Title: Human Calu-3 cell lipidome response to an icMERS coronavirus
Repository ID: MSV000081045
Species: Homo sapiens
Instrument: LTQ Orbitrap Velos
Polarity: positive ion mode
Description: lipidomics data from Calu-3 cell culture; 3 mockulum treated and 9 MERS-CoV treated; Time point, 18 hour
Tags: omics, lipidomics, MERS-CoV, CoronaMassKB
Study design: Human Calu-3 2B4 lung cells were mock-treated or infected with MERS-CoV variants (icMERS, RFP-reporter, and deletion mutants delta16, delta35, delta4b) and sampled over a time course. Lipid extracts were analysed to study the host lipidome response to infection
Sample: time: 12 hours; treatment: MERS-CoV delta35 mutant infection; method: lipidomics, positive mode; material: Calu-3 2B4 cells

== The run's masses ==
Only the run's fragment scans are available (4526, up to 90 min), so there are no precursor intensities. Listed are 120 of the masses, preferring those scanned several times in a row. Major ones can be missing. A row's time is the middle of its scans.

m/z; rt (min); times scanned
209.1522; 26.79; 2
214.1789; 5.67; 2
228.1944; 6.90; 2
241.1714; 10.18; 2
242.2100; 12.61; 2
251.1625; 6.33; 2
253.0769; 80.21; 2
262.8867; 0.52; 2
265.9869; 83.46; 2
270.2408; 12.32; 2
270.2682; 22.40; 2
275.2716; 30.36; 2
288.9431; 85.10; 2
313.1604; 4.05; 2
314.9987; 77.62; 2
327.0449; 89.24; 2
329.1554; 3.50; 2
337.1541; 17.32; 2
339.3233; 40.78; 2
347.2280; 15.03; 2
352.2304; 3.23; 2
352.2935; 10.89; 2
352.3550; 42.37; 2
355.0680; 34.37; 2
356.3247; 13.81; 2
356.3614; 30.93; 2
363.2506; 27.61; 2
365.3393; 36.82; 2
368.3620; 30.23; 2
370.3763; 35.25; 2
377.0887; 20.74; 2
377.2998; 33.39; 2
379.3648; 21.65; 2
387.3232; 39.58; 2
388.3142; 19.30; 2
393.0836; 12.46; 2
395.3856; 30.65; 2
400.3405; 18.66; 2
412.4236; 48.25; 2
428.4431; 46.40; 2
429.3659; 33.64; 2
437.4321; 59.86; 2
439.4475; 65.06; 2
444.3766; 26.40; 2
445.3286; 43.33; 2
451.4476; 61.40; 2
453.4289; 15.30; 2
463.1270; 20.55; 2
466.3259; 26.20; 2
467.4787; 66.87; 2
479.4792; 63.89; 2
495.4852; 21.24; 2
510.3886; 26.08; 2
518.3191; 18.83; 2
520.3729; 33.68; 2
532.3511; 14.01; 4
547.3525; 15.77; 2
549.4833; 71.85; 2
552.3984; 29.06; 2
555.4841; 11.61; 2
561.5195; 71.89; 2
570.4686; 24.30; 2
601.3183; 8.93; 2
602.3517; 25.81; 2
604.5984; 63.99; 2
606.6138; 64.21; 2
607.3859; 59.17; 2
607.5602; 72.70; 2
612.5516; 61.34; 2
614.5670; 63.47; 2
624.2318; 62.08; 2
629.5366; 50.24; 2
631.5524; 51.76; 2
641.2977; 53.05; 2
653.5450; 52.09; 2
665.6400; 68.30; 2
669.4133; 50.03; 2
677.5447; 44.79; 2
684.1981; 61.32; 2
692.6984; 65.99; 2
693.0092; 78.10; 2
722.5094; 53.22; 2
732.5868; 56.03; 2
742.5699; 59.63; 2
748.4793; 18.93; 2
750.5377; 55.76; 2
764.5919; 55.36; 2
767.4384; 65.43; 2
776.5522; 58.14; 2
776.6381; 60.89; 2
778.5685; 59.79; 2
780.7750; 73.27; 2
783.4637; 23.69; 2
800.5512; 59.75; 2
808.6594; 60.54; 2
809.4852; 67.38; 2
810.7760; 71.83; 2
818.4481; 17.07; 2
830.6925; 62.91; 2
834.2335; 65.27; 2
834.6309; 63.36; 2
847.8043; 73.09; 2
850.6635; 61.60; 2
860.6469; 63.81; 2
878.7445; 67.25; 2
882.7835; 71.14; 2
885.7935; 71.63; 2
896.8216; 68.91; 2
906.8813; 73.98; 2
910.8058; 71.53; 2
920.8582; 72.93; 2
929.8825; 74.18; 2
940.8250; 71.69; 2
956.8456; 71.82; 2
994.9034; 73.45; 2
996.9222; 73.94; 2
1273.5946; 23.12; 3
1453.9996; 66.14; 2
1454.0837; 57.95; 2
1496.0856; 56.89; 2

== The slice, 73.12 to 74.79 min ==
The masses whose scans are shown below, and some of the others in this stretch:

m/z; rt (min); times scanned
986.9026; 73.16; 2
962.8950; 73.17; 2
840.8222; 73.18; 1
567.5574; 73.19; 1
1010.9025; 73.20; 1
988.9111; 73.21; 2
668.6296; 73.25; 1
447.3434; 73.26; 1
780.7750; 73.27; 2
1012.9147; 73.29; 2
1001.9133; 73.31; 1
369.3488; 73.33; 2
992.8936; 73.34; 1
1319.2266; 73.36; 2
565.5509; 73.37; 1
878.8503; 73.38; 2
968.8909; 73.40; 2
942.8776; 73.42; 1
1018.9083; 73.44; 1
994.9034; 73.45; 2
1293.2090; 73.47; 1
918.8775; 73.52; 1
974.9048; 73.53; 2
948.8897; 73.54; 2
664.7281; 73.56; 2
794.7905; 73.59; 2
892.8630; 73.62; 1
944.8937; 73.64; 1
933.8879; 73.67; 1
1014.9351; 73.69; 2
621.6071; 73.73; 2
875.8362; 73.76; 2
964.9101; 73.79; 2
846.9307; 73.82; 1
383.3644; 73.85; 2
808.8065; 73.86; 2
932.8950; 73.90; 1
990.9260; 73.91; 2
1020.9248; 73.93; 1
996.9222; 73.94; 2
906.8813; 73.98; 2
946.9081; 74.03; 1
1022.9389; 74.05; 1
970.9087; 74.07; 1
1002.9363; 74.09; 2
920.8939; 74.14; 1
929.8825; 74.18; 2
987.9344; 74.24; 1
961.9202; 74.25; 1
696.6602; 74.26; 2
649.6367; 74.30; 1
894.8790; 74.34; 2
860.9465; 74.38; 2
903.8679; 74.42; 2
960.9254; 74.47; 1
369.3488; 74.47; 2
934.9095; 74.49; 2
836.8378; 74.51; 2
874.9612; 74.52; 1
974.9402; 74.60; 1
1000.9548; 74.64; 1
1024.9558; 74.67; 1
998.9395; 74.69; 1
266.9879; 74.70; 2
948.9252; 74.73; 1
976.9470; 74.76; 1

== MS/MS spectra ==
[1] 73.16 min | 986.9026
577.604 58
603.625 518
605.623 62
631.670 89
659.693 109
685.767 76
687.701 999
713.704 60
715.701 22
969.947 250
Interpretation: Tentative composition C63H120NO6+.
Peaks: 605.623 C41H81O2+; 687.701 C47H91O2+

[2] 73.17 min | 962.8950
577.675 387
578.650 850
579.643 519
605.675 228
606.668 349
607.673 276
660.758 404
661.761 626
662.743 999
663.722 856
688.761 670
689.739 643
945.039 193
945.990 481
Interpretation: Tentative composition C61H118NO6+. What was isolated is the M+2 isotope of that ion.

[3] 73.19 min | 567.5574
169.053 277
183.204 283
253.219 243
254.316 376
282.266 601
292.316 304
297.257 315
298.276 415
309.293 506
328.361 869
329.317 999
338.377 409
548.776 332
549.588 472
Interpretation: Tentative composition C39H71N2+. A better scan would help confirm this.

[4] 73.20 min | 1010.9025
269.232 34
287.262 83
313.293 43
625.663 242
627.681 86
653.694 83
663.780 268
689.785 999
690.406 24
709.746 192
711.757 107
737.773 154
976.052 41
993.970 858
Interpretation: Tentative composition C65H120NO6+.
Peaks: 625.663 C45H85+; 653.694 C47H89+; 689.785 C49H101+; 709.746 C50H95N+•; 737.773 C49H101O3+

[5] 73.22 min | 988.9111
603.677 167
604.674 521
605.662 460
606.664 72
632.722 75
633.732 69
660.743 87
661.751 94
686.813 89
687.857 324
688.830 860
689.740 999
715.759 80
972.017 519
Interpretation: Tentative composition C63H120NO6+. What was isolated is the M+2 isotope of that ion.

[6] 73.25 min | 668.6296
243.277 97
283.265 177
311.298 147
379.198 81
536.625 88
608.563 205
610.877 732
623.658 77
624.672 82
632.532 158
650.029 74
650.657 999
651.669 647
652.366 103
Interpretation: Composition C45H82NO2+; not identified further. A better scan would help confirm this.

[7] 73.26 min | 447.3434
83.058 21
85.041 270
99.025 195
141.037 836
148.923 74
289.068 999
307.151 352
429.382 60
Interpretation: Tentative composition C28H47O4+. A better scan would help confirm this. Much of the strong signal is not assigned to this ion.

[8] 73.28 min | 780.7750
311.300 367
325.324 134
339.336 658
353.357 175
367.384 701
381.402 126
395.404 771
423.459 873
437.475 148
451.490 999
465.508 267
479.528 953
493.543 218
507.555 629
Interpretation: Tentative composition C50H102NO4+. A better scan would help confirm this.

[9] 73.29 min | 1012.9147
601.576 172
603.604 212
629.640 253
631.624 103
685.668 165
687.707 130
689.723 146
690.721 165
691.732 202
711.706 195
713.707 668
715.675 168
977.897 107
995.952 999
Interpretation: Tentative composition C65H120NO6+. What was isolated is the M+2 isotope of that ion.

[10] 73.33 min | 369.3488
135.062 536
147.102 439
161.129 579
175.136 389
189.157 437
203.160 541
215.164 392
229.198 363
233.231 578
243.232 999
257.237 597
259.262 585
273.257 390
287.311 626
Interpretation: Composition C27H45+; not identified further. A better scan would help confirm this. Much of the strong signal is not assigned to this ion.

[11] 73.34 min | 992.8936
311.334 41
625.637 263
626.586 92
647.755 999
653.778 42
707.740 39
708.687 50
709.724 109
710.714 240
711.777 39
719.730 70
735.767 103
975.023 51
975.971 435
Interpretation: Tentative composition C65H118NO5+. A better scan would help confirm this.

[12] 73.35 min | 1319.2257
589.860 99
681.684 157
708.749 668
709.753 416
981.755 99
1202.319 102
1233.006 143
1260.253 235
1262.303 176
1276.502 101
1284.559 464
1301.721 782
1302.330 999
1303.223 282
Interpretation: Tentative composition C90H160NO4+. Another ion of the same compound would help confirm this. Much of the strong signal is not assigned to this ion.

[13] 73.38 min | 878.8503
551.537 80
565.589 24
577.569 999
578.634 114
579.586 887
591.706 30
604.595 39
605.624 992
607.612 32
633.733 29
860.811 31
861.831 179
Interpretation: Tentative composition C56H112NO5+. A better scan would help confirm this.

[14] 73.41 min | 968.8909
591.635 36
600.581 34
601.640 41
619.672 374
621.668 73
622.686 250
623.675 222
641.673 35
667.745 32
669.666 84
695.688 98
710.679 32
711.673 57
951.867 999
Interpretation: Tentative composition C63H118NO5+. A better scan would help confirm this.

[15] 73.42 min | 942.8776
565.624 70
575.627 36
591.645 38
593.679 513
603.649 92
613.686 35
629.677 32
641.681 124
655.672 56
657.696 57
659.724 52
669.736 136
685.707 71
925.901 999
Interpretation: Tentative composition C61H116NO5+. A better scan would help confirm this. Much of the strong signal is not assigned to this ion.

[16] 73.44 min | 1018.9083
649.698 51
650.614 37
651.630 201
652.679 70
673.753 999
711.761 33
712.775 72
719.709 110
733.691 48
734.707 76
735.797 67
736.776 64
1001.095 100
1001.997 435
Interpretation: Tentative composition C67H120NO5+. A better scan would help confirm this.

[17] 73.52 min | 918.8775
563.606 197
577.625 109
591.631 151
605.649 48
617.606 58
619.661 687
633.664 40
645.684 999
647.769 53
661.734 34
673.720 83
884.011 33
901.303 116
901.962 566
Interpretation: Tentative composition C59H116NO5+. A better scan would help confirm this.

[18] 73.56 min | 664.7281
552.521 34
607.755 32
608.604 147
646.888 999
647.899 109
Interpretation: Likely inorganic or metal-containing ion.

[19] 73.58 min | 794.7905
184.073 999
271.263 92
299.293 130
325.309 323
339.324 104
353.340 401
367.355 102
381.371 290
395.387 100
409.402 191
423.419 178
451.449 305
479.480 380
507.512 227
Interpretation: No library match. Formula: undetermined.

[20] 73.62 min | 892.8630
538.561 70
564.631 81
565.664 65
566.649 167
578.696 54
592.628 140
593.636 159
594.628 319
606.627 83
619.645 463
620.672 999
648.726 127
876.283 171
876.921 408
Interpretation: Tentative composition C57H114NO5+. A better scan would help confirm this.

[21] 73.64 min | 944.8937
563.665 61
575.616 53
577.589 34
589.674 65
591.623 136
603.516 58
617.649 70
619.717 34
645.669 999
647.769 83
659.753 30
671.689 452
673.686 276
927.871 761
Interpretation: Tentative composition C61H118NO5+. A better scan would help confirm this.
Peaks: 673.686 C46H89O2+; 927.871 C61H115O5+ (loss of NH3)

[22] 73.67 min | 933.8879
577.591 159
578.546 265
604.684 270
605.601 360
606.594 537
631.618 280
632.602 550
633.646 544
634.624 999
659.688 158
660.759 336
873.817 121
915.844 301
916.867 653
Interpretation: Tentative composition C59H117N2O5+. A better scan would help confirm this.

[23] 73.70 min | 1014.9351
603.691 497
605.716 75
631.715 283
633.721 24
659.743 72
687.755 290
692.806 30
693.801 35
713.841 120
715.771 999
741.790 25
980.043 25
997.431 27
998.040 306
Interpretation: Tentative composition C65H124NO6+.

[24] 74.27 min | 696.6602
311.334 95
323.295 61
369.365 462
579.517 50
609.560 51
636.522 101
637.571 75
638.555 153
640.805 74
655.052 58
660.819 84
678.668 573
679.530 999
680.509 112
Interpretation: Tentative composition C47H86NO2+. A better scan would help confirm this.

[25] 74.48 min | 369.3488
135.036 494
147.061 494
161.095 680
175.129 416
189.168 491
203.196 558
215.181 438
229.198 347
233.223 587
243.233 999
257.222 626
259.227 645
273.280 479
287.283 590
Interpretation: Composition C27H45+; not identified further. A better scan would help confirm this. Much of the strong signal is not assigned to this ion.

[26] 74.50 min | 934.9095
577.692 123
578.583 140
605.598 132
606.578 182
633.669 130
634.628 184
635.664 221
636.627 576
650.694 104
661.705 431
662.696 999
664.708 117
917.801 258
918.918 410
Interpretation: Tentative composition C60H120NO5+.

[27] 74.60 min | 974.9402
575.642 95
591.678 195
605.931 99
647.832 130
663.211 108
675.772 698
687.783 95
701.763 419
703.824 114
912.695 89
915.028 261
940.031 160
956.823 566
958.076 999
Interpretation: Tentative composition C63H124NO5+.

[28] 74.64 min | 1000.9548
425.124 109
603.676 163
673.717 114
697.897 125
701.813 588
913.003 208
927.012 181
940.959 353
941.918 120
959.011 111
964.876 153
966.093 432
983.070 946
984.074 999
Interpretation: Tentative composition C65H126NO5+. A better scan would help confirm this.

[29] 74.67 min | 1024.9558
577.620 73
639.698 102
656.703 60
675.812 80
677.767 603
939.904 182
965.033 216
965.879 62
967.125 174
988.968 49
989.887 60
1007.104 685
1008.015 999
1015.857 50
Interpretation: Tentative composition C67H126NO5+. A better scan would help confirm this.

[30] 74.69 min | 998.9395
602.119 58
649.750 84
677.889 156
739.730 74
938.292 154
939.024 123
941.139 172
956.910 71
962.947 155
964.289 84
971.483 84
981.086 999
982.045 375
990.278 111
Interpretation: Tentative composition C65H124NO5+. A better scan would help confirm this.

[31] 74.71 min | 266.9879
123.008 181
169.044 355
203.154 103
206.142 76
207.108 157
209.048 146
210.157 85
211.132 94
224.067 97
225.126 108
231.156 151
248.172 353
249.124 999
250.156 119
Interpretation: Likely inorganic or metal-containing ion. A better scan would help confirm this.

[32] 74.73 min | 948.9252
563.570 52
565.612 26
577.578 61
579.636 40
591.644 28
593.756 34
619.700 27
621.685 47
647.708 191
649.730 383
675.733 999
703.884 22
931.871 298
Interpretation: Tentative composition C61H122NO5+.
Peaks: 675.733 C47H95O+

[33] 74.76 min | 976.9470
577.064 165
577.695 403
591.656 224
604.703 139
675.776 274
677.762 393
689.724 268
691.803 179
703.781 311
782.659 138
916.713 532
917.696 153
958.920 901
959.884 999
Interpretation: Tentative composition C63H124NO5+. What was isolated is the M+2 isotope of that ion.

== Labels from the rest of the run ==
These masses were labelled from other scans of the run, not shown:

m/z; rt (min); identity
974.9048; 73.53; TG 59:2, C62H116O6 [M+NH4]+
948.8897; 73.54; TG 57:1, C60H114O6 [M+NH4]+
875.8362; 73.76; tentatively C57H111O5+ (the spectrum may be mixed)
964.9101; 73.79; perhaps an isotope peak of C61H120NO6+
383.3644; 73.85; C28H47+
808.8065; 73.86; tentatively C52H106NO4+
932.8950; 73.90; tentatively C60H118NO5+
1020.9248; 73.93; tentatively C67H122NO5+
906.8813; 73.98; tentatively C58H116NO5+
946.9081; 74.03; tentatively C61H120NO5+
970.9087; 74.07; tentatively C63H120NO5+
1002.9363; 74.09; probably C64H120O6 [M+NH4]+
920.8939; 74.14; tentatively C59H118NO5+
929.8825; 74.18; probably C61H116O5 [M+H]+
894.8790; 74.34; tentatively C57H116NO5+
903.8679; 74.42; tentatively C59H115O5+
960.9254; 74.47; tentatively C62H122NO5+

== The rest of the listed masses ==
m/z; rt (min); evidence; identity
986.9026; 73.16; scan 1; tentatively C63H120NO6+
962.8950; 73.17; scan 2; perhaps an isotope peak of C61H118NO6+
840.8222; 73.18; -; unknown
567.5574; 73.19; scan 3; tentatively C39H71N2+
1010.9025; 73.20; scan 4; tentatively C65H120NO6+
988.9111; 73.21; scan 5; perhaps an isotope peak of C63H120NO6+
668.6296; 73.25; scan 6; probably C45H82NO2+
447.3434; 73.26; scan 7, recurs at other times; tentatively C28H47O4+ (the spectrum may be mixed) (perhaps background, or a peak's tail)
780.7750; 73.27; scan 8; tentatively C50H102NO4+
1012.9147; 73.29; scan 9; perhaps an isotope peak of C65H120NO6+
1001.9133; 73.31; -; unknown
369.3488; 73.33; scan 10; probably C27H45+ (the spectrum may be mixed)
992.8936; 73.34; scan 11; tentatively C65H118NO5+
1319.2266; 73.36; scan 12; tentatively C90H160NO4+ (the spectrum may be mixed)
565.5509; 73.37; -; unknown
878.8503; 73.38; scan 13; tentatively C56H112NO5+
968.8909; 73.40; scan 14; tentatively C63H118NO5+
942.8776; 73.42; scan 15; tentatively C61H116NO5+ (the spectrum may be mixed)
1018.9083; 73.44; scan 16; tentatively C67H120NO5+
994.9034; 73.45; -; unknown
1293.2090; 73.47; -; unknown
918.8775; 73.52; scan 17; tentatively C59H116NO5+
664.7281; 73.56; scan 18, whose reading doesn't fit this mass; unknown
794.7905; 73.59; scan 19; unknown
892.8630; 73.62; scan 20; tentatively C57H114NO5+
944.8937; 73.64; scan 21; tentatively C61H118NO5+
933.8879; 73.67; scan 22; tentatively C59H117N2O5+
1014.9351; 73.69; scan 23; tentatively C65H124NO6+
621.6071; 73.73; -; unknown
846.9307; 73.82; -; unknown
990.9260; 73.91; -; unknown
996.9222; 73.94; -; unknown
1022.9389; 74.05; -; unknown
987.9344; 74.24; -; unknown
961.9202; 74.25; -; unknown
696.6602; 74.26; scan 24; tentatively C47H86NO2+
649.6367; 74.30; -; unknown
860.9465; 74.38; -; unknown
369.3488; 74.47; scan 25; probably C27H45+ (the spectrum may be mixed)
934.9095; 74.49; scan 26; tentatively C60H120NO5+
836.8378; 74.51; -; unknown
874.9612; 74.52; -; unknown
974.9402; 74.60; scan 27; tentatively C63H124NO5+
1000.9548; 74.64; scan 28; tentatively C65H126NO5+
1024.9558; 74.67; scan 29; tentatively C67H126NO5+
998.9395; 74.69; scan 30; tentatively C65H124NO5+
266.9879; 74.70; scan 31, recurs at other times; probably an inorganic or metal-containing ion (perhaps background, or a peak's tail)
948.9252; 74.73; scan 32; tentatively C61H122NO5+
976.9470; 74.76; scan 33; perhaps an isotope peak of C63H124NO5+